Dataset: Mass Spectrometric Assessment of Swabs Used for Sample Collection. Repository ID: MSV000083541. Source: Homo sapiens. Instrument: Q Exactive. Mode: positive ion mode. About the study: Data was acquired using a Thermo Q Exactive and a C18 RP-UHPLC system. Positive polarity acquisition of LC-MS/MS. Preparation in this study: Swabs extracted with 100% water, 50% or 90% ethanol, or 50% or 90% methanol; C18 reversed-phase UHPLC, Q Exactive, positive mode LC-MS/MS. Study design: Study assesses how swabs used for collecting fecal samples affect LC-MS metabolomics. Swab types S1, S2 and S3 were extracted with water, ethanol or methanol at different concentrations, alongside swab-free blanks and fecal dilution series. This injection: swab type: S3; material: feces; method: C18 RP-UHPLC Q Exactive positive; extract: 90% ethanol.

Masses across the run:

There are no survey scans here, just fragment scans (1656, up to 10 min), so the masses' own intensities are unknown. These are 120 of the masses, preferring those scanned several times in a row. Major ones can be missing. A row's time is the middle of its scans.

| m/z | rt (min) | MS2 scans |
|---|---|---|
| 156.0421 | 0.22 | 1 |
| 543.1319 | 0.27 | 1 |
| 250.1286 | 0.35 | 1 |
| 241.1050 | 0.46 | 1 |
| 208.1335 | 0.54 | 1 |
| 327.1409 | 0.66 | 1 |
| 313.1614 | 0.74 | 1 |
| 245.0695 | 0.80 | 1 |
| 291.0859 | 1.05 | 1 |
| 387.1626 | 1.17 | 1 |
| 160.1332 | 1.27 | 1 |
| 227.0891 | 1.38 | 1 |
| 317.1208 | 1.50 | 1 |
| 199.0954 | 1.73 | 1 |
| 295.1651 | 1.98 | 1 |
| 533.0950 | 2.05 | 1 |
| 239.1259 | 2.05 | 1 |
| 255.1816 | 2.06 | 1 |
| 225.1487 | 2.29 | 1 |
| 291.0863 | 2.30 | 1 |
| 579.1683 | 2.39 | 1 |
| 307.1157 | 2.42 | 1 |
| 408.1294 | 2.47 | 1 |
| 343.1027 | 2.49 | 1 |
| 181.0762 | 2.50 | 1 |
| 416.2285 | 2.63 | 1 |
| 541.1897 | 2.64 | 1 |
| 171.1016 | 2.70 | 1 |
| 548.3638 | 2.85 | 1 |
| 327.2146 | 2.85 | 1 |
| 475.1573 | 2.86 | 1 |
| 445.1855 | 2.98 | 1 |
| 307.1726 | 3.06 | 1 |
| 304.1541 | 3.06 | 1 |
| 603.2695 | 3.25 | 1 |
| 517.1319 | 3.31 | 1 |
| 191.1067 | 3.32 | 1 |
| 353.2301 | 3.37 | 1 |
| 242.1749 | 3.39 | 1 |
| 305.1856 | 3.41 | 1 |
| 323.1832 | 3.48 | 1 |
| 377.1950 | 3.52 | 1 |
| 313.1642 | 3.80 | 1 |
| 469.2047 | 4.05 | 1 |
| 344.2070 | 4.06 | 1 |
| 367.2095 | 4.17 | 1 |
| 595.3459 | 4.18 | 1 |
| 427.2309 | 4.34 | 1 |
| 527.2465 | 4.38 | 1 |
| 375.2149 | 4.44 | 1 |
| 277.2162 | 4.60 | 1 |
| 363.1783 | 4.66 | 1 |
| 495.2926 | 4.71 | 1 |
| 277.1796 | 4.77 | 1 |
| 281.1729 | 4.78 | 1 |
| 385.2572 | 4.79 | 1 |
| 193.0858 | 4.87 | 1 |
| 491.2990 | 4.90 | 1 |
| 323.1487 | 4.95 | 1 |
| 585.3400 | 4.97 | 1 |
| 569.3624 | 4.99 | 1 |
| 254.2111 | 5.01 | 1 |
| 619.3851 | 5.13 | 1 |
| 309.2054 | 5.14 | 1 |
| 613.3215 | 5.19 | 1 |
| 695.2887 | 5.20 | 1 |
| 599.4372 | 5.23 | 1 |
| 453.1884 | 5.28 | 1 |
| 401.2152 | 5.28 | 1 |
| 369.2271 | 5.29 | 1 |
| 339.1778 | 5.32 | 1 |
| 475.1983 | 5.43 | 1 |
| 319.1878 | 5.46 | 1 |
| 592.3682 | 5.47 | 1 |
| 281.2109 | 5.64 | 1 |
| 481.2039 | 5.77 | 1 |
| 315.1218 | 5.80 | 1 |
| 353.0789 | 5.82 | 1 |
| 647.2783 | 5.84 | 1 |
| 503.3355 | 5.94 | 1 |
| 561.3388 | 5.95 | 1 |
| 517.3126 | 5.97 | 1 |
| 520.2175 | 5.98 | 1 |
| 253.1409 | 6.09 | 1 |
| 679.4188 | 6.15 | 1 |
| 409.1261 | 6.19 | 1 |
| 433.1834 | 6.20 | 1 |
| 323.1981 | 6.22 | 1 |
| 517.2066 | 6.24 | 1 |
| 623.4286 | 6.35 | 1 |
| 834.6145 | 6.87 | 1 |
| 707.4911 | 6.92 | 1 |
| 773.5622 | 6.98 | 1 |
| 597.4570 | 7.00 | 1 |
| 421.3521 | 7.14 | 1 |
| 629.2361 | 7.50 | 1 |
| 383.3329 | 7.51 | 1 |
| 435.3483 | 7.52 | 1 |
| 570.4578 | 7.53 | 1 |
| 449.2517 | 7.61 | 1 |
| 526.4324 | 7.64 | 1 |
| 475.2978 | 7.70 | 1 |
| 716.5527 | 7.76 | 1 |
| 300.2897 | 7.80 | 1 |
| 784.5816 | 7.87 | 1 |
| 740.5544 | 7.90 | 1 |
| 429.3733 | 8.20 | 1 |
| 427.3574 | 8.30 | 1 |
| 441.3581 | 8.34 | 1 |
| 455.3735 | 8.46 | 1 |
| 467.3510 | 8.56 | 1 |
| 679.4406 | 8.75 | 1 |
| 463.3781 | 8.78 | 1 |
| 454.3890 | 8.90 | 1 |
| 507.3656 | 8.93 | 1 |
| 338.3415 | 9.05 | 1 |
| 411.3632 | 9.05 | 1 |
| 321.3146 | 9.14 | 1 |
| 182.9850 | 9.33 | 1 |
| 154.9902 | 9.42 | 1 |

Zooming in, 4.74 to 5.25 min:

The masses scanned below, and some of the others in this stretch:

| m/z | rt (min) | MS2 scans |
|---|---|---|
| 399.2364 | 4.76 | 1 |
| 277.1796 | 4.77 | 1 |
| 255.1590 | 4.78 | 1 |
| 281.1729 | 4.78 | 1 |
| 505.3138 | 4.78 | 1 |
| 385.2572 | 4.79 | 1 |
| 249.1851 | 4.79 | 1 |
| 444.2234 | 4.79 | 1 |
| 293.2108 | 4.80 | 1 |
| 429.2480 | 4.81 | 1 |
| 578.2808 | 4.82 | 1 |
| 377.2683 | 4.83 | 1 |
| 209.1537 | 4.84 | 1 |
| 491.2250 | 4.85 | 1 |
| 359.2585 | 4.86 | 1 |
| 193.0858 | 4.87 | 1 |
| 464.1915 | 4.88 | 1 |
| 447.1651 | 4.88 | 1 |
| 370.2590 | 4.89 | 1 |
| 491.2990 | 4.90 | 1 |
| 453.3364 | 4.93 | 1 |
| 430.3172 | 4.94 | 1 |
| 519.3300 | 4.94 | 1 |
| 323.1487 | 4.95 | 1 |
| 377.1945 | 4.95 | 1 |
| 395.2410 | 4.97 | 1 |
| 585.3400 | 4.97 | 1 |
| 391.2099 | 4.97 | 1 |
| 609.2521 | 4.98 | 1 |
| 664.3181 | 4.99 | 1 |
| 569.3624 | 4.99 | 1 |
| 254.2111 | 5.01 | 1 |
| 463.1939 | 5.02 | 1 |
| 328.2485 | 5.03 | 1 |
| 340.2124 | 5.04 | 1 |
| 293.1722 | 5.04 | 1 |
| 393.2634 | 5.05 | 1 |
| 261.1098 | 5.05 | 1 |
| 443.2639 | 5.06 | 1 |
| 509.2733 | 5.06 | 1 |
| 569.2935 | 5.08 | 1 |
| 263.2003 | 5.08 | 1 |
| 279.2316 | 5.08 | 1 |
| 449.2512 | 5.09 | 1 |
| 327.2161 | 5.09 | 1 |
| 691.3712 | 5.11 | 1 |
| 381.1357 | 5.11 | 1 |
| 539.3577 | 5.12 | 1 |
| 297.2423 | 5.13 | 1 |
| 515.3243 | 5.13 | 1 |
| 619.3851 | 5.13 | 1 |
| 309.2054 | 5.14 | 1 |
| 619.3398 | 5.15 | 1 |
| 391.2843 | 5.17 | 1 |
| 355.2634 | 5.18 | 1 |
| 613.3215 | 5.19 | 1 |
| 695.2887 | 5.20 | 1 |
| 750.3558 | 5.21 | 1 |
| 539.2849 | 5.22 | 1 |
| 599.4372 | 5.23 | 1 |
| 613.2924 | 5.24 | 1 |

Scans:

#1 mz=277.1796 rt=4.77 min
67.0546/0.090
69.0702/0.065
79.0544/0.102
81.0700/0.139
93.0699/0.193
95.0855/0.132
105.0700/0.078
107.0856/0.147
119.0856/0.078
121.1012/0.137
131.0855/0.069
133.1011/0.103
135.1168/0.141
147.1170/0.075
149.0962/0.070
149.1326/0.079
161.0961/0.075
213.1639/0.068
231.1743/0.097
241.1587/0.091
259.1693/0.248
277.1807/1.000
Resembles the [M+H-2H2O]+ spectrum of FA 18:2;O3 (m/z 293.2111); the precursor differs by -CH4. (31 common, 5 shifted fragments) Ion formula C17H25O3+. The link is tentative.
Fragment ions: 67.0546 = C5H7+ | 69.0702 = C5H9+ | 79.0544 = C6H7+ | 81.0700 = C6H9+ | 93.0699 = C7H9+ | 95.0855 = C7H11+ | 105.0700 = C8H9+ | 107.0856 = C8H11+ | 119.0856 = C9H11+ | 131.0855 = C10H11+ | 133.1011 = C10H13+ | 135.1168 = C10H15+ | 147.1170 = C11H15+ | 149.0962 = C10H13O+ | 149.1326 = C11H17+ | 213.1639 = C16H21+ (loss of CH2O2 + H2O) | 231.1743 = C16H23O+ (loss of CH2O2) | 241.1587 = C17H21O+ (loss of 2 H2O) | 259.1693 = C17H23O2+ (loss of H2O) | 277.1807 = C17H25O3+ (precursor)

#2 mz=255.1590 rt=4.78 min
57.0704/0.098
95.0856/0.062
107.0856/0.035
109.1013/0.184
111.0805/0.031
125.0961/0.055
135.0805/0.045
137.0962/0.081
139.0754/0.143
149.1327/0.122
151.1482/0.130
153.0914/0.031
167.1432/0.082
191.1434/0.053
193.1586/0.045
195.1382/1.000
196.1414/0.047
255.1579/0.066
The ion is C14H23O4+. Confidence 0.99.
Fragment ions: 57.0704 = C4H9+ | 95.0856 = C7H11+ | 109.1013 = C8H13+ | 125.0961 = C8H13O+ | 135.0805 = C9H11O+ | 137.0962 = C9H13O+ | 139.0754 = C8H11O2+ | 149.1327 = C11H17+ | 151.1482 = C11H19+ | 167.1432 = C11H19O+ (loss of C3H4O3) | 191.1434 = C13H19O+ (loss of CH2O2 + H2O) | 193.1586 = C13H21O+ (loss of CH2O3) | 195.1382 = C12H19O2+ (loss of C2H4O2) | 255.1579 = C14H23O4+ (precursor)

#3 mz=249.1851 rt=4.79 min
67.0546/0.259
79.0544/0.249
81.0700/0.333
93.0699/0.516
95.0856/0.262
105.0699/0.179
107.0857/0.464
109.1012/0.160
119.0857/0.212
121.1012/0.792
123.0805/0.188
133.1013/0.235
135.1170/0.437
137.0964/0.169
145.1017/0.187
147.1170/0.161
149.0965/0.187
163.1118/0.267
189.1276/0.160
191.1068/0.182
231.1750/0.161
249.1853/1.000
The ion is C16H25O2+. Confidence 1.00.
Fragment ions: 67.0546 = C5H7+ | 79.0544 = C6H7+ | 81.0700 = C6H9+ | 93.0699 = C7H9+ | 95.0856 = C7H11+ | 105.0699 = C8H9+ | 107.0857 = C8H11+ | 109.1012 = C8H13+ | 119.0857 = C9H11+ | 123.0805 = C8H11O+ | 133.1013 = C10H13+ | 135.1170 = C10H15+ | 137.0964 = C9H13O+ | 145.1017 = C11H13+ | 147.1170 = C11H15+ | 149.0965 = C10H13O+ | 163.1118 = C11H15O+ (loss of C5H10O) | 189.1276 = C13H17O+ (loss of C3H8O) | 191.1068 = C12H15O2+ (loss of C4H10) | 231.1750 = C16H23O+ (loss of H2O) | 249.1853 = C16H25O2+ (precursor)

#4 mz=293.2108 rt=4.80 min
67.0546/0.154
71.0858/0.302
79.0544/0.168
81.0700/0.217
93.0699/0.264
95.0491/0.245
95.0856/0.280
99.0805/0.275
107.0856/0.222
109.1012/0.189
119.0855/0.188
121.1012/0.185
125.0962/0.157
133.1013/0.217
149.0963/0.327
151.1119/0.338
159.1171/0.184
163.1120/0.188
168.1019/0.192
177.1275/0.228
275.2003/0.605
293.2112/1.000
The ion is C18H29O3+. Confidence 1.00. Class: Fatty Acyls.
Fragment ions: 67.0546 = C5H7+ | 71.0858 = C5H11+ | 79.0544 = C6H7+ | 81.0700 = C6H9+ | 93.0699 = C7H9+ | 95.0491 = C6H7O+ | 95.0856 = C7H11+ | 99.0805 = C6H11O+ | 107.0856 = C8H11+ | 109.1012 = C8H13+ | 119.0855 = C9H11+ | 125.0962 = C8H13O+ | 133.1013 = C10H13+ | 149.0963 = C10H13O+ | 151.1119 = C10H15O+ | 159.1171 = C12H15+ | 163.1120 = C11H15O+ | 177.1275 = C12H17O+ | 275.2003 = C18H27O2+ (loss of H2O) | 293.2112 = C18H29O3+ (precursor)

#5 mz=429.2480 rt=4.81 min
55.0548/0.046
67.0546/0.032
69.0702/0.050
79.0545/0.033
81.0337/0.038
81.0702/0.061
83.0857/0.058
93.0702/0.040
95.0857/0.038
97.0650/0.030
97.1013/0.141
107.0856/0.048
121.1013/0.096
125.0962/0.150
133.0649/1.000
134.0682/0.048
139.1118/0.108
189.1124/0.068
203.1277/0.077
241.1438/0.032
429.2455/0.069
Level 4: C22H37O8+.
Fragment ions: 55.0548 = C4H7+ | 69.0702 = C5H9+ | 81.0702 = C6H9+ | 83.0857 = C6H11+ | 93.0702 = C7H9+ | 97.1013 = C7H13+ | 107.0856 = C8H11+ | 125.0962 = C8H13O+ | 133.0649 = C9H9O+ | 139.1118 = C9H15O+ | 189.1124 = C9H17O4+ | 203.1277 = C10H19O4+ | 429.2455 = C22H37O8+ (precursor)

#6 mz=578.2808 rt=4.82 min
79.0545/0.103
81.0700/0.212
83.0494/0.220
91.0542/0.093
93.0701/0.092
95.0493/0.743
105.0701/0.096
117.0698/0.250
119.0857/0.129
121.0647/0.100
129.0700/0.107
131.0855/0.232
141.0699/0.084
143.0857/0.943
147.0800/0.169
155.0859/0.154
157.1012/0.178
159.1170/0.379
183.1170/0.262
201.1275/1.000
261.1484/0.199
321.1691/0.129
Ion C26H44NO13+, likely [M+NH4]+ of C26H40O13; structure open. Confidence 0.93.
Fragment ions: 79.0545 = C6H7+ | 81.0700 = C6H9+ | 83.0494 = C5H7O+ | 91.0542 = C7H7+ | 93.0701 = C7H9+ | 95.0493 = C6H7O+ | 105.0701 = C8H9+ | 117.0698 = C9H9+ | 119.0857 = C9H11+ | 121.0647 = C8H9O+ | 129.0700 = C10H9+ | 131.0855 = C10H11+ | 141.0699 = C11H9+ | 143.0857 = C11H11+ | 147.0800 = C10H11O+ | 155.0859 = C12H11+ | 157.1012 = C12H13+ | 159.1170 = C12H15+ | 183.1170 = C14H15+ | 201.1275 = C14H17O+ | 261.1484 = C16H21O3+ | 321.1691 = C18H25O5+

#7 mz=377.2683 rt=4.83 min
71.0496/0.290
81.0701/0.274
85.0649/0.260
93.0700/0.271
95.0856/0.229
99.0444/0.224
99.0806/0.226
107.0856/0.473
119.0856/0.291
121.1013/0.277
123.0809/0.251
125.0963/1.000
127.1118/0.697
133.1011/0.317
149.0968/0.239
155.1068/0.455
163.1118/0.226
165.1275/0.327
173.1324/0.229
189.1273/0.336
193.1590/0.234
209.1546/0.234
Formula only (level 4): ion C23H37O4+; adduct uncertain.
Fragment ions: 71.0496 = C4H7O+ | 81.0701 = C6H9+ | 85.0649 = C5H9O+ | 93.0700 = C7H9+ | 95.0856 = C7H11+ | 99.0444 = C5H7O2+ | 99.0806 = C6H11O+ | 107.0856 = C8H11+ | 119.0856 = C9H11+ | 123.0809 = C8H11O+ | 125.0963 = C8H13O+ | 127.1118 = C8H15O+ | 133.1011 = C10H13+ | 149.0968 = C10H13O+ | 155.1068 = C9H15O2+ | 163.1118 = C11H15O+ | 165.1275 = C11H17O+ | 173.1324 = C13H17+ | 189.1273 = C13H17O+ | 193.1590 = C13H21O+ | 209.1546 = C13H21O2+

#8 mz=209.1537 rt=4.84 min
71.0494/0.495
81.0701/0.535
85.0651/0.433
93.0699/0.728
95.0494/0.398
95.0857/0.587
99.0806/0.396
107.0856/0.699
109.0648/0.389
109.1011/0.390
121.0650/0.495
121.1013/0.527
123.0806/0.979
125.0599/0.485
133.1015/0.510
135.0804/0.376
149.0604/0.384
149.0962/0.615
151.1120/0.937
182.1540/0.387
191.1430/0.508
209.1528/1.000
The ion is C13H21O2+. Confidence 1.00.
Fragment ions: 71.0494 = C4H7O+ | 81.0701 = C6H9+ | 85.0651 = C5H9O+ | 93.0699 = C7H9+ | 95.0494 = C6H7O+ | 95.0857 = C7H11+ | 99.0806 = C6H11O+ | 107.0856 = C8H11+ | 109.0648 = C7H9O+ | 109.1011 = C8H13+ | 121.0650 = C8H9O+ (loss of C5H12O) | 123.0806 = C8H11O+ (loss of C5H10O) | 125.0599 = C7H9O2+ (loss of C6H12) | 133.1015 = C10H13+ (loss of C3H8O2) | 135.0804 = C9H11O+ (loss of C4H10O) | 149.0962 = C10H13O+ (loss of C3H8O) | 151.1120 = C10H15O+ (loss of C3H6O) | 191.1430 = C13H19O+ (loss of H2O) | 209.1528 = C13H21O2+ (precursor)

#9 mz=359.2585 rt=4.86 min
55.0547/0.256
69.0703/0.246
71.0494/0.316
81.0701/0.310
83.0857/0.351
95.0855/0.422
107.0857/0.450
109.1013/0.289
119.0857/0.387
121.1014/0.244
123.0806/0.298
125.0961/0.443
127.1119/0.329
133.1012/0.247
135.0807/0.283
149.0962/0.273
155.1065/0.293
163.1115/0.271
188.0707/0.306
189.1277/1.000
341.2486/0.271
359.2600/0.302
Best ion formula, uncertain: C23H35O3+. Confidence 0.78.
Fragment ions: 55.0547 = C4H7+ | 69.0703 = C5H9+ | 71.0494 = C4H7O+ | 81.0701 = C6H9+ | 83.0857 = C6H11+ | 95.0855 = C7H11+ | 107.0857 = C8H11+ | 109.1013 = C8H13+ | 119.0857 = C9H11+ | 123.0806 = C8H11O+ | 125.0961 = C8H13O+ | 127.1119 = C8H15O+ | 133.1012 = C10H13+ | 135.0807 = C9H11O+ | 149.0962 = C10H13O+ | 155.1065 = C9H15O2+ | 163.1115 = C11H15O+ | 189.1277 = C13H17O+ | 341.2486 = C23H33O2+ (loss of H2O) | 359.2600 = C23H35O3+ (precursor)

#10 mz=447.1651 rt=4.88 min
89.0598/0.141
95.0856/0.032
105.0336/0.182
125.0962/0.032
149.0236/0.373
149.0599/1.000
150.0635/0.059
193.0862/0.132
Ion C23H27O9+, likely [M+H]+ of C23H26O9; structure open. Confidence 0.92. Class: Benzene and substituted derivatives.
Fragment ions: 89.0598 = C4H9O2+ | 105.0336 = C7H5O+ | 149.0236 = C8H5O3+ | 149.0599 = C9H9O2+ | 193.0862 = C11H13O3+
Chance of each structure for C23H26O9 [M+H]+: 22% O=C(OCCOCCOC(=O)c1ccccc1C(=O)OCCOCCO)c1ccccc1 (in silico) | 78% none of these

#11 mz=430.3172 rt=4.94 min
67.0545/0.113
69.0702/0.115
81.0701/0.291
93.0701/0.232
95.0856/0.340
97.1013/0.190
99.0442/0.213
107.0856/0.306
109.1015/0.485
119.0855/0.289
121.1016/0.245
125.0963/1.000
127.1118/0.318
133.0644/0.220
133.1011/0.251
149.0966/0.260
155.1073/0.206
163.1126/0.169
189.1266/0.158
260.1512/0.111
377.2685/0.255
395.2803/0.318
Ion C23H44NO6+, likely [M+NH4]+ of C23H40O6; structure open. Confidence 0.95.
Fragment ions: 67.0545 = C5H7+ | 69.0702 = C5H9+ | 81.0701 = C6H9+ | 93.0701 = C7H9+ | 95.0856 = C7H11+ | 97.1013 = C7H13+ | 99.0442 = C5H7O2+ | 107.0856 = C8H11+ | 109.1015 = C8H13+ | 119.0855 = C9H11+ | 125.0963 = C8H13O+ | 127.1118 = C8H15O+ | 133.0644 = C9H9O+ | 133.1011 = C10H13+ | 149.0966 = C10H13O+ | 155.1073 = C9H15O2+ | 163.1126 = C11H15O+ | 189.1266 = C13H17O+ | 377.2685 = C23H37O4+ (loss of 2 H2O + NH3) | 395.2803 = C23H39O5+ (loss of H2O + NH3)

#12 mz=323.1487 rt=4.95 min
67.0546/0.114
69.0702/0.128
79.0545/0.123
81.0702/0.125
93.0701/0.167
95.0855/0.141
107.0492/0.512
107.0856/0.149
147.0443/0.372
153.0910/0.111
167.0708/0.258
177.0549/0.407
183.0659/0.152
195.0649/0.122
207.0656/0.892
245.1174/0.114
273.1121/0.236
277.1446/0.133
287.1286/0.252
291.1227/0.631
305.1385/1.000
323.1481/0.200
The ion is C17H23O6+. Confidence 0.99.
Fragment ions: 67.0546 = C5H7+ | 69.0702 = C5H9+ | 79.0545 = C6H7+ | 81.0702 = C6H9+ | 93.0701 = C7H9+ | 95.0855 = C7H11+ | 107.0492 = C7H7O+ | 107.0856 = C8H11+ | 147.0443 = C9H7O2+ | 153.0910 = C9H13O2+ | 167.0708 = C9H11O3+ | 177.0549 = C10H9O3+ | 183.0659 = C9H11O4+ | 195.0649 = C10H11O4+ | 207.0656 = C11H11O4+ | 245.1174 = C15H17O3+ (loss of C2H6O3) | 273.1121 = C16H17O4+ | 277.1446 = C16H21O4+ (loss of CH2O2) | 287.1286 = C17H19O4+ (loss of 2 H2O) | 291.1227 = C16H19O5+ (loss of CH4O) | 305.1385 = C17H21O5+ (loss of H2O) | 323.1481 = C17H23O6+ (precursor)

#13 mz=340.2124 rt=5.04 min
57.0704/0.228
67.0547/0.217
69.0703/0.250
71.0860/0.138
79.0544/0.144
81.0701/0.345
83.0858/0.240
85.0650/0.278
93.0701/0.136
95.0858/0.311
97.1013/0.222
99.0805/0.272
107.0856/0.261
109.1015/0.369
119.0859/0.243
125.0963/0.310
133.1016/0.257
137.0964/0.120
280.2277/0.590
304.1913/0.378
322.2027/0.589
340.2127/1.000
Best ion formula, uncertain: C18H30NO5+. Confidence 0.81.
Fragment ions: 57.0704 = C4H9+ | 67.0547 = C5H7+ | 69.0703 = C5H9+ | 71.0860 = C5H11+ | 79.0544 = C6H7+ | 81.0701 = C6H9+ | 83.0858 = C6H11+ | 85.0650 = C5H9O+ | 93.0701 = C7H9+ | 95.0858 = C7H11+ | 97.1013 = C7H13+ | 99.0805 = C6H11O+ | 107.0856 = C8H11+ | 109.1015 = C8H13+ | 119.0859 = C9H11+ | 125.0963 = C8H13O+ | 133.1016 = C10H13+ | 137.0964 = C9H13O+ | 304.1913 = C18H26NO3+ (loss of 2 H2O) | 322.2027 = C18H28NO4+ (loss of H2O) | 340.2127 = C18H30NO5+ (precursor)

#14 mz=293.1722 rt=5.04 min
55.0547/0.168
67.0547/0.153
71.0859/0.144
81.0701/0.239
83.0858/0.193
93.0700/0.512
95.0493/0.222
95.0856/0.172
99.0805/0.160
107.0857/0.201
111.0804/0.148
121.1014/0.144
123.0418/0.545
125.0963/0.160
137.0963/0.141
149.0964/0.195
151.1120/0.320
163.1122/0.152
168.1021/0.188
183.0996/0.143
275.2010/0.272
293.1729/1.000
The ion is C15H26NaO4+. This ion alone may not settle the call. Confidence 0.96.
Fragment ions: 55.0547 = C4H7+ | 67.0547 = C5H7+ | 71.0859 = C5H11+ | 81.0701 = C6H9+ | 83.0858 = C6H11+ | 93.0700 = C7H9+ | 95.0493 = C6H7O+ | 95.0856 = C7H11+ | 99.0805 = C6H11O+ | 107.0857 = C8H11+ | 111.0804 = C7H11O+ | 123.0418 = C5H8NaO2+ | 125.0963 = C8H13O+ | 137.0963 = C9H13O+ | 149.0964 = C10H13O+ | 151.1120 = C10H15O+ | 163.1122 = C11H15O+ | 183.0996 = C8H16NaO3+ | 293.1729 = C15H26NaO4+ (precursor)

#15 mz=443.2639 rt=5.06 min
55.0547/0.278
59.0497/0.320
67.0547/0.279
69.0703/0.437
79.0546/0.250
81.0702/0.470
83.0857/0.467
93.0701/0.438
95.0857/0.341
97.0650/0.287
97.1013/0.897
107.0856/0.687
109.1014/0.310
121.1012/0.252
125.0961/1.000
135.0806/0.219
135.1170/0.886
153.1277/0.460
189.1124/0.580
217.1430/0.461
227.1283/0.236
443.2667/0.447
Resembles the [M+H]+ spectrum of Sterebin A (CC(=O)C=CC1C(C)(O)C(O)C(O)C2C(C)(C)CCCC21C, m/z 311.2217); the precursor differs by +C5H8O4. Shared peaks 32, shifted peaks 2. Likely C23H38O8, observed as [M+H]+. Treat the relationship as a lead only.
Fragment ions: 55.0547 = C4H7+ | 59.0497 = C3H7O+ | 67.0547 = C5H7+ | 69.0703 = C5H9+ | 79.0546 = C6H7+ | 81.0702 = C6H9+ | 83.0857 = C6H11+ | 93.0701 = C7H9+ | 95.0857 = C7H11+ | 97.0650 = C6H9O+ | 97.1013 = C7H13+ | 107.0856 = C8H11+ | 109.1014 = C8H13+ | 125.0961 = C8H13O+ | 135.0806 = C9H11O+ | 135.1170 = C10H15+ | 189.1124 = C9H17O4+ | 227.1283 = C12H19O4+ | 443.2667 = C23H39O8+ (precursor)

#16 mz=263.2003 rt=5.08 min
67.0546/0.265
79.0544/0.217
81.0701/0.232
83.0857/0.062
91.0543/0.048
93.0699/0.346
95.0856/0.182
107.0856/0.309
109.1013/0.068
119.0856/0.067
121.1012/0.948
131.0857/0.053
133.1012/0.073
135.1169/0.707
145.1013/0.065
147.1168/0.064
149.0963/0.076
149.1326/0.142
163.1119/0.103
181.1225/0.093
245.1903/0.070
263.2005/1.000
The ion is C17H27O2+. Confidence 1.00. Class: Fatty Acyls.
Fragment ions: 67.0546 = C5H7+ | 79.0544 = C6H7+ | 81.0701 = C6H9+ | 83.0857 = C6H11+ | 91.0543 = C7H7+ | 93.0699 = C7H9+ | 95.0856 = C7H11+ | 107.0856 = C8H11+ | 109.1013 = C8H13+ | 119.0856 = C9H11+ | 131.0857 = C10H11+ | 133.1012 = C10H13+ | 135.1169 = C10H15+ | 145.1013 = C11H13+ | 147.1168 = C11H15+ | 149.0963 = C10H13O+ | 149.1326 = C11H17+ | 163.1119 = C11H15O+ | 181.1225 = C11H17O2+ (loss of C6H10) | 245.1903 = C17H25O+ (loss of H2O) | 263.2005 = C17H27O2+ (precursor)

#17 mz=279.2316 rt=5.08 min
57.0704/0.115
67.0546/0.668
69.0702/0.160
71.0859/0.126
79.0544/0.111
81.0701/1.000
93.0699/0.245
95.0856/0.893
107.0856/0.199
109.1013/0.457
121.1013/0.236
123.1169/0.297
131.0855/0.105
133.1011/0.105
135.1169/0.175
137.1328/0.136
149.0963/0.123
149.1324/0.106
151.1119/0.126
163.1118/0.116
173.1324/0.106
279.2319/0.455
The ion is C18H31O2+. Confidence 1.00. Class: Fatty Acyls.
Fragment ions: 57.0704 = C4H9+ | 67.0546 = C5H7+ | 69.0702 = C5H9+ | 71.0859 = C5H11+ | 79.0544 = C6H7+ | 81.0701 = C6H9+ | 93.0699 = C7H9+ | 95.0856 = C7H11+ | 107.0856 = C8H11+ | 109.1013 = C8H13+ | 123.1169 = C9H15+ | 131.0855 = C10H11+ | 133.1011 = C10H13+ | 135.1169 = C10H15+ | 137.1328 = C10H17+ | 149.0963 = C10H13O+ | 149.1324 = C11H17+ | 151.1119 = C10H15O+ | 163.1118 = C11H15O+ | 279.2319 = C18H31O2+ (precursor)

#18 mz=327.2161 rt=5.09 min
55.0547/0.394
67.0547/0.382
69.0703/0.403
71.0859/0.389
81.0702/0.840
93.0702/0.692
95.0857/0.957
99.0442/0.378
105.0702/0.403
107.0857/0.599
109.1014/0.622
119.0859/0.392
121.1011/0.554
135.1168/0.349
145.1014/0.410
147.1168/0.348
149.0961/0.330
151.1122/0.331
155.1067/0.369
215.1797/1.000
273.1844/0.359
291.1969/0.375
Ion C18H31O5+, likely [M+H]+ of C18H30O5; structure open. Confidence 0.85.
Fragment ions: 55.0547 = C4H7+ | 67.0547 = C5H7+ | 69.0703 = C5H9+ | 71.0859 = C5H11+ | 81.0702 = C6H9+ | 93.0702 = C7H9+ | 95.0857 = C7H11+ | 99.0442 = C5H7O2+ | 105.0702 = C8H9+ | 107.0857 = C8H11+ | 109.1014 = C8H13+ | 119.0859 = C9H11+ | 135.1168 = C10H15+ | 145.1014 = C11H13+ | 147.1168 = C11H15+ | 149.0961 = C10H13O+ | 151.1122 = C10H15O+ | 155.1067 = C9H15O2+ | 215.1797 = C16H23+ | 273.1844 = C18H25O2+ (loss of 3 H2O) | 291.1969 = C18H27O3+ (loss of 2 H2O)

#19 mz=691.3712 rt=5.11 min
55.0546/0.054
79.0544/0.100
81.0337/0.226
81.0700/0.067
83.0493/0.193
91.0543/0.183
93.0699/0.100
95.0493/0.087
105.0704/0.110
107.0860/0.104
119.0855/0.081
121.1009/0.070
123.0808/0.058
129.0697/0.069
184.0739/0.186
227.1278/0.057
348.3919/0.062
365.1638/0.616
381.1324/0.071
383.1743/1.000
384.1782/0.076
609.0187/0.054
Low-mass fragments fit 129.0697 C10H9+, 123.0808 C8H11O+, 119.0855 C9H11+, 107.0860 C8H11+, 105.0704 C8H9+, 95.0493 C6H7O+, 93.0699 C7H9+, 91.0543 C7H7+, 83.0493 C5H7O+, 81.0700 C6H9+, 81.0337 C5H5O+, 79.0544 C6H7+, 55.0546 C4H7+. Possible markers: 91.0543 (benzyl or tropylium). Formula candidates: C34H59O12S+ 0.08.

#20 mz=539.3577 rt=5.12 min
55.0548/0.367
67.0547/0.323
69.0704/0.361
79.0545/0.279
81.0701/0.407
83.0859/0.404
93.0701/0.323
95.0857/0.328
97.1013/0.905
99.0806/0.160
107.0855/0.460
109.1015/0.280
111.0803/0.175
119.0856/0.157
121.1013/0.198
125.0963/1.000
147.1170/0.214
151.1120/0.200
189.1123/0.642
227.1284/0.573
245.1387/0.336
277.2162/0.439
Best ion formula, uncertain: C30H51O8+. Confidence 0.88.
Fragment ions: 55.0548 = C4H7+ | 67.0547 = C5H7+ | 69.0704 = C5H9+ | 79.0545 = C6H7+ | 81.0701 = C6H9+ | 83.0859 = C6H11+ | 93.0701 = C7H9+ | 95.0857 = C7H11+ | 97.1013 = C7H13+ | 99.0806 = C6H11O+ | 107.0855 = C8H11+ | 109.1015 = C8H13+ | 111.0803 = C7H11O+ | 119.0856 = C9H11+ | 125.0963 = C8H13O+ | 147.1170 = C11H15+ | 151.1120 = C10H15O+ | 189.1123 = C9H17O4+ | 227.1284 = C12H19O4+ | 245.1387 = C12H21O5+ | 277.2162 = C18H29O2+

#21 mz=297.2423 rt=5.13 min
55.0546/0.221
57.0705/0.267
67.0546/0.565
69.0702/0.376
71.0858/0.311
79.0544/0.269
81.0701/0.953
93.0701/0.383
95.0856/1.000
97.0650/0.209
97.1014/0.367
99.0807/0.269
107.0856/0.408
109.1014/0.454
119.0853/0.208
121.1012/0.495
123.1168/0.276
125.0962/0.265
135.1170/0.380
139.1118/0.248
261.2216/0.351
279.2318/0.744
A weak lead: FA 18:1;O2, C18H34O4, [M+H-H2O]+. Confidence 0.54.
Fragment ions: 55.0546 = C4H7+ | 57.0705 = C4H9+ | 67.0546 = C5H7+ | 69.0702 = C5H9+ | 71.0858 = C5H11+ | 79.0544 = C6H7+ | 81.0701 = C6H9+ | 93.0701 = C7H9+ | 95.0856 = C7H11+ | 97.0650 = C6H9O+ | 97.1014 = C7H13+ | 99.0807 = C6H11O+ | 107.0856 = C8H11+ | 109.1014 = C8H13+ | 119.0853 = C9H11+ | 123.1168 = C9H15+ | 125.0962 = C8H13O+ | 135.1170 = C10H15+ | 139.1118 = C9H15O+ | 261.2216 = C18H29O+ (loss of 2 H2O) | 279.2318 = C18H31O2+ (loss of H2O)

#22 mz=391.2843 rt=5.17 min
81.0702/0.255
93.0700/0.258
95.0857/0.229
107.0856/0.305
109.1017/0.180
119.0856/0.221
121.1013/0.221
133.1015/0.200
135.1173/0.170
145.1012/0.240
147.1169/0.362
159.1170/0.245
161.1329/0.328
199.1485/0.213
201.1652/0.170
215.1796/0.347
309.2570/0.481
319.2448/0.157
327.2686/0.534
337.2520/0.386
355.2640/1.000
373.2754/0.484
Ion C24H39O4+, likely [M+H]+ of C24H38O4; structure open. Confidence 0.93. Class: Steroids and steroid derivatives.
Fragment ions: 81.0702 = C6H9+ | 93.0700 = C7H9+ | 95.0857 = C7H11+ | 107.0856 = C8H11+ | 109.1017 = C8H13+ | 119.0856 = C9H11+ | 133.1015 = C10H13+ | 135.1173 = C10H15+ | 145.1012 = C11H13+ | 147.1169 = C11H15+ | 159.1170 = C12H15+ | 161.1329 = C12H17+ | 199.1485 = C15H19+ | 215.1796 = C16H23+ | 309.2570 = C23H33+ | 327.2686 = C23H35O+ (loss of CH2O2 + H2O) | 337.2520 = C24H33O+ (loss of 3 H2O) | 355.2640 = C24H35O2+ (loss of 2 H2O) | 373.2754 = C24H37O3+ (loss of H2O)
Chance of each structure for C24H38O4 [M+H]+: 20% 12-Ketolithocholic acid, CC(CCC(=O)O)C1CCC2C3CCC4CC(O)CCC4(C)C3CC(=O)C12C | 6% 3beta-Hydroxy-11-oxo-5beta-cholan-24-oic Acid, CC(CCC(=O)O)C1CCC2C3CCC4CC(O)CCC4(C)C3C(=O)CC12C | 6% 3a,7k-chenodeoxy-cholic-acid, CC(CCC(=O)O)C1CCC2C3C(=O)CC4CC(O)CCC4(C)C3CCC12C | 3% 7beta-Hydroxy-12-oxo-5beta-cholan-24-oic Acid, CC(CCC(=O)O)C1CCC2C3C(O)CC4CCCCC4(C)C3CC(=O)C12C | 65% none of these

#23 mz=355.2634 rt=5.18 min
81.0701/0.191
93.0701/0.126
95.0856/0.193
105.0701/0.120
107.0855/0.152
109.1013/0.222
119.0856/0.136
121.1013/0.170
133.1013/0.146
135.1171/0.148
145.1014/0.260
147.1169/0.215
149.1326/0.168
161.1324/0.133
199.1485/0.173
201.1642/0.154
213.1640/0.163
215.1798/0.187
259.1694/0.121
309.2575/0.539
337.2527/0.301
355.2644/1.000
Comes out with scan 22, and the two masses fit one molecule, C24H38O4, as [M+H]+ there and [M+H-2H2O]+ here. So this ion is probably C24H35O2+.
Fragment ions: 81.0701 = C6H9+ | 93.0701 = C7H9+ | 95.0856 = C7H11+ | 105.0701 = C8H9+ | 107.0855 = C8H11+ | 109.1013 = C8H13+ | 119.0856 = C9H11+ | 133.1013 = C10H13+ | 135.1171 = C10H15+ | 145.1014 = C11H13+ | 147.1169 = C11H15+ | 149.1326 = C11H17+ | 161.1324 = C12H17+ | 199.1485 = C15H19+ | 201.1642 = C15H21+ | 213.1640 = C16H21+ | 215.1798 = C16H23+ | 259.1694 = C17H23O2+ (loss of C7H12) | 309.2575 = C23H33+ (loss of CH2O2) | 337.2527 = C24H33O+ (loss of H2O) | 355.2644 = C24H35O2+ (precursor)

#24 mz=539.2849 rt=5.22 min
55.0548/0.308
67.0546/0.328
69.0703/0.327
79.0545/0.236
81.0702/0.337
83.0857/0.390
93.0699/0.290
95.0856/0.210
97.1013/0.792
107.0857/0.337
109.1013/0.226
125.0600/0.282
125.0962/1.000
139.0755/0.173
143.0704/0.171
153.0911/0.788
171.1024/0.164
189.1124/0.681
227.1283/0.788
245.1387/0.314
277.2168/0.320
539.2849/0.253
The ion is C28H43O10+. Confidence 0.93.
Fragment ions: 55.0548 = C4H7+ | 67.0546 = C5H7+ | 69.0703 = C5H9+ | 79.0545 = C6H7+ | 81.0702 = C6H9+ | 83.0857 = C6H11+ | 93.0699 = C7H9+ | 95.0856 = C7H11+ | 97.1013 = C7H13+ | 107.0857 = C8H11+ | 109.1013 = C8H13+ | 125.0600 = C7H9O2+ | 125.0962 = C8H13O+ | 139.0755 = C8H11O2+ | 143.0704 = C7H11O3+ | 153.0911 = C9H13O2+ | 171.1024 = C9H15O3+ | 189.1124 = C9H17O4+ | 227.1283 = C12H19O4+ | 245.1387 = C12H21O5+ | 277.2168 = C18H29O2+ | 539.2849 = C28H43O10+ (precursor)

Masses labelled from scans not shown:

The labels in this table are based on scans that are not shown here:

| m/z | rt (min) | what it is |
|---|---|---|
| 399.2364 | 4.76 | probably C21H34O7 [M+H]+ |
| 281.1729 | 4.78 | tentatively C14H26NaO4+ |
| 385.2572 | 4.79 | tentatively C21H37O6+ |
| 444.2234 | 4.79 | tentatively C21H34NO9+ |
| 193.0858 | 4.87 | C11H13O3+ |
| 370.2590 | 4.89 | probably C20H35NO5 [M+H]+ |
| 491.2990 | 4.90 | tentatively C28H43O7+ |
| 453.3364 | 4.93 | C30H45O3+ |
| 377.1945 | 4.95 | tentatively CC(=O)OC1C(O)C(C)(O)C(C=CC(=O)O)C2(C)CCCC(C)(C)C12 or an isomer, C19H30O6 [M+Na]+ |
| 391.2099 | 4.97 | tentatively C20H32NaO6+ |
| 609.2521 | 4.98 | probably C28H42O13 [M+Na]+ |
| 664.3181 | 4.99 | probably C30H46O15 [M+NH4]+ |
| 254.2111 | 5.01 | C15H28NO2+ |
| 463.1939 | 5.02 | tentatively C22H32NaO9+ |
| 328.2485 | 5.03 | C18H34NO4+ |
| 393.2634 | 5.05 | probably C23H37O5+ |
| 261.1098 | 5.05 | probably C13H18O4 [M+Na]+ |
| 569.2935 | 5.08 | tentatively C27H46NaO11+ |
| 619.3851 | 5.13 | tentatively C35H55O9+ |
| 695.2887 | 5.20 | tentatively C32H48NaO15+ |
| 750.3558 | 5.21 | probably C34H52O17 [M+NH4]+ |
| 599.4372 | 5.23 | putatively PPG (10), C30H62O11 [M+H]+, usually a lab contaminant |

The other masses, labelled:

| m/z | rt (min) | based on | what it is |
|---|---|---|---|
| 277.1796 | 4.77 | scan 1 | C17H25O3+ |
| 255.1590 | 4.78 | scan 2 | C14H23O4+ |
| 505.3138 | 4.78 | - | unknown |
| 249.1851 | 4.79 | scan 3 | C16H25O2+ |
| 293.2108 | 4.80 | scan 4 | C18H29O3+ |
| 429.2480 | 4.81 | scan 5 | C22H37O8+ |
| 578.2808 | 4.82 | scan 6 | probably C26H40O13 [M+NH4]+ |
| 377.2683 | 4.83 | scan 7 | C23H37O4+ |
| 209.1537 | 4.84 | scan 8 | C13H21O2+ |
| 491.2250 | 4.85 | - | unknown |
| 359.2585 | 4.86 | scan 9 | tentatively C23H35O3+ |
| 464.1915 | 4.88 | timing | probably [M+NH4]+ of the molecule that gives 447.1651 (C23H26O9) |
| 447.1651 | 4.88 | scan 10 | probably C23H26O9 [M+H]+ |
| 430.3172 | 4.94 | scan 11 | probably C23H40O6 [M+NH4]+ |
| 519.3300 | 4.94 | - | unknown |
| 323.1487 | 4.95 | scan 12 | C17H23O6+ |
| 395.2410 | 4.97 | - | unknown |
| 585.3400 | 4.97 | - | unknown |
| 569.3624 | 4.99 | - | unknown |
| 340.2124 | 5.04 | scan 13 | tentatively C18H30NO5+ |
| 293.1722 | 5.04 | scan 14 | probably C15H26NaO4+ |
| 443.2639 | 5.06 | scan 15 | probably C23H38O8 [M+H]+ |
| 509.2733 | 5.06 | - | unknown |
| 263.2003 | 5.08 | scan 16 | C17H27O2+ |
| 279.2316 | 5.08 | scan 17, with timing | probably [M+H-2H2O]+ of the molecule that gives 297.2423 (tentatively FA 18:1;O2) |
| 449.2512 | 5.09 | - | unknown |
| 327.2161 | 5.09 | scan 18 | probably C18H30O5 [M+H]+ |
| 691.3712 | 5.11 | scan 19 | unknown |
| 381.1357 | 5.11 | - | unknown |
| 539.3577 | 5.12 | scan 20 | tentatively C30H51O8+ |
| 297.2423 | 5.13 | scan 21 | tentatively FA 18:1;O2, C18H34O4 [M+H-H2O]+ |
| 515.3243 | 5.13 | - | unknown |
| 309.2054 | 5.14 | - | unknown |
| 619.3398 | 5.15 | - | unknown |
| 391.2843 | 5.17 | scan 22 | probably C24H38O4 [M+H]+ |
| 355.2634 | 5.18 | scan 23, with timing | probably [M+H-2H2O]+ of the molecule that gives 391.2843 (C24H38O4) |
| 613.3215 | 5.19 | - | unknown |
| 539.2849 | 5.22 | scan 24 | C28H43O10+ |
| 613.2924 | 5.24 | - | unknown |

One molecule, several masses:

- At 4.88 min, 2 masses probably come from one molecule, C23H26O9: 447.1651 [M+H]+ and 464.1915 [M+NH4]+.
- At 5.13 min, 2 masses probably come from one molecule, tentatively FA 18:1;O2 (C18H34O4): 297.2423 [M+H-H2O]+ and 279.2316 [M+H-2H2O]+.
- At 5.17 min, 2 masses probably come from one molecule, C24H38O4: 391.2843 [M+H]+ and 355.2634 [M+H-2H2O]+.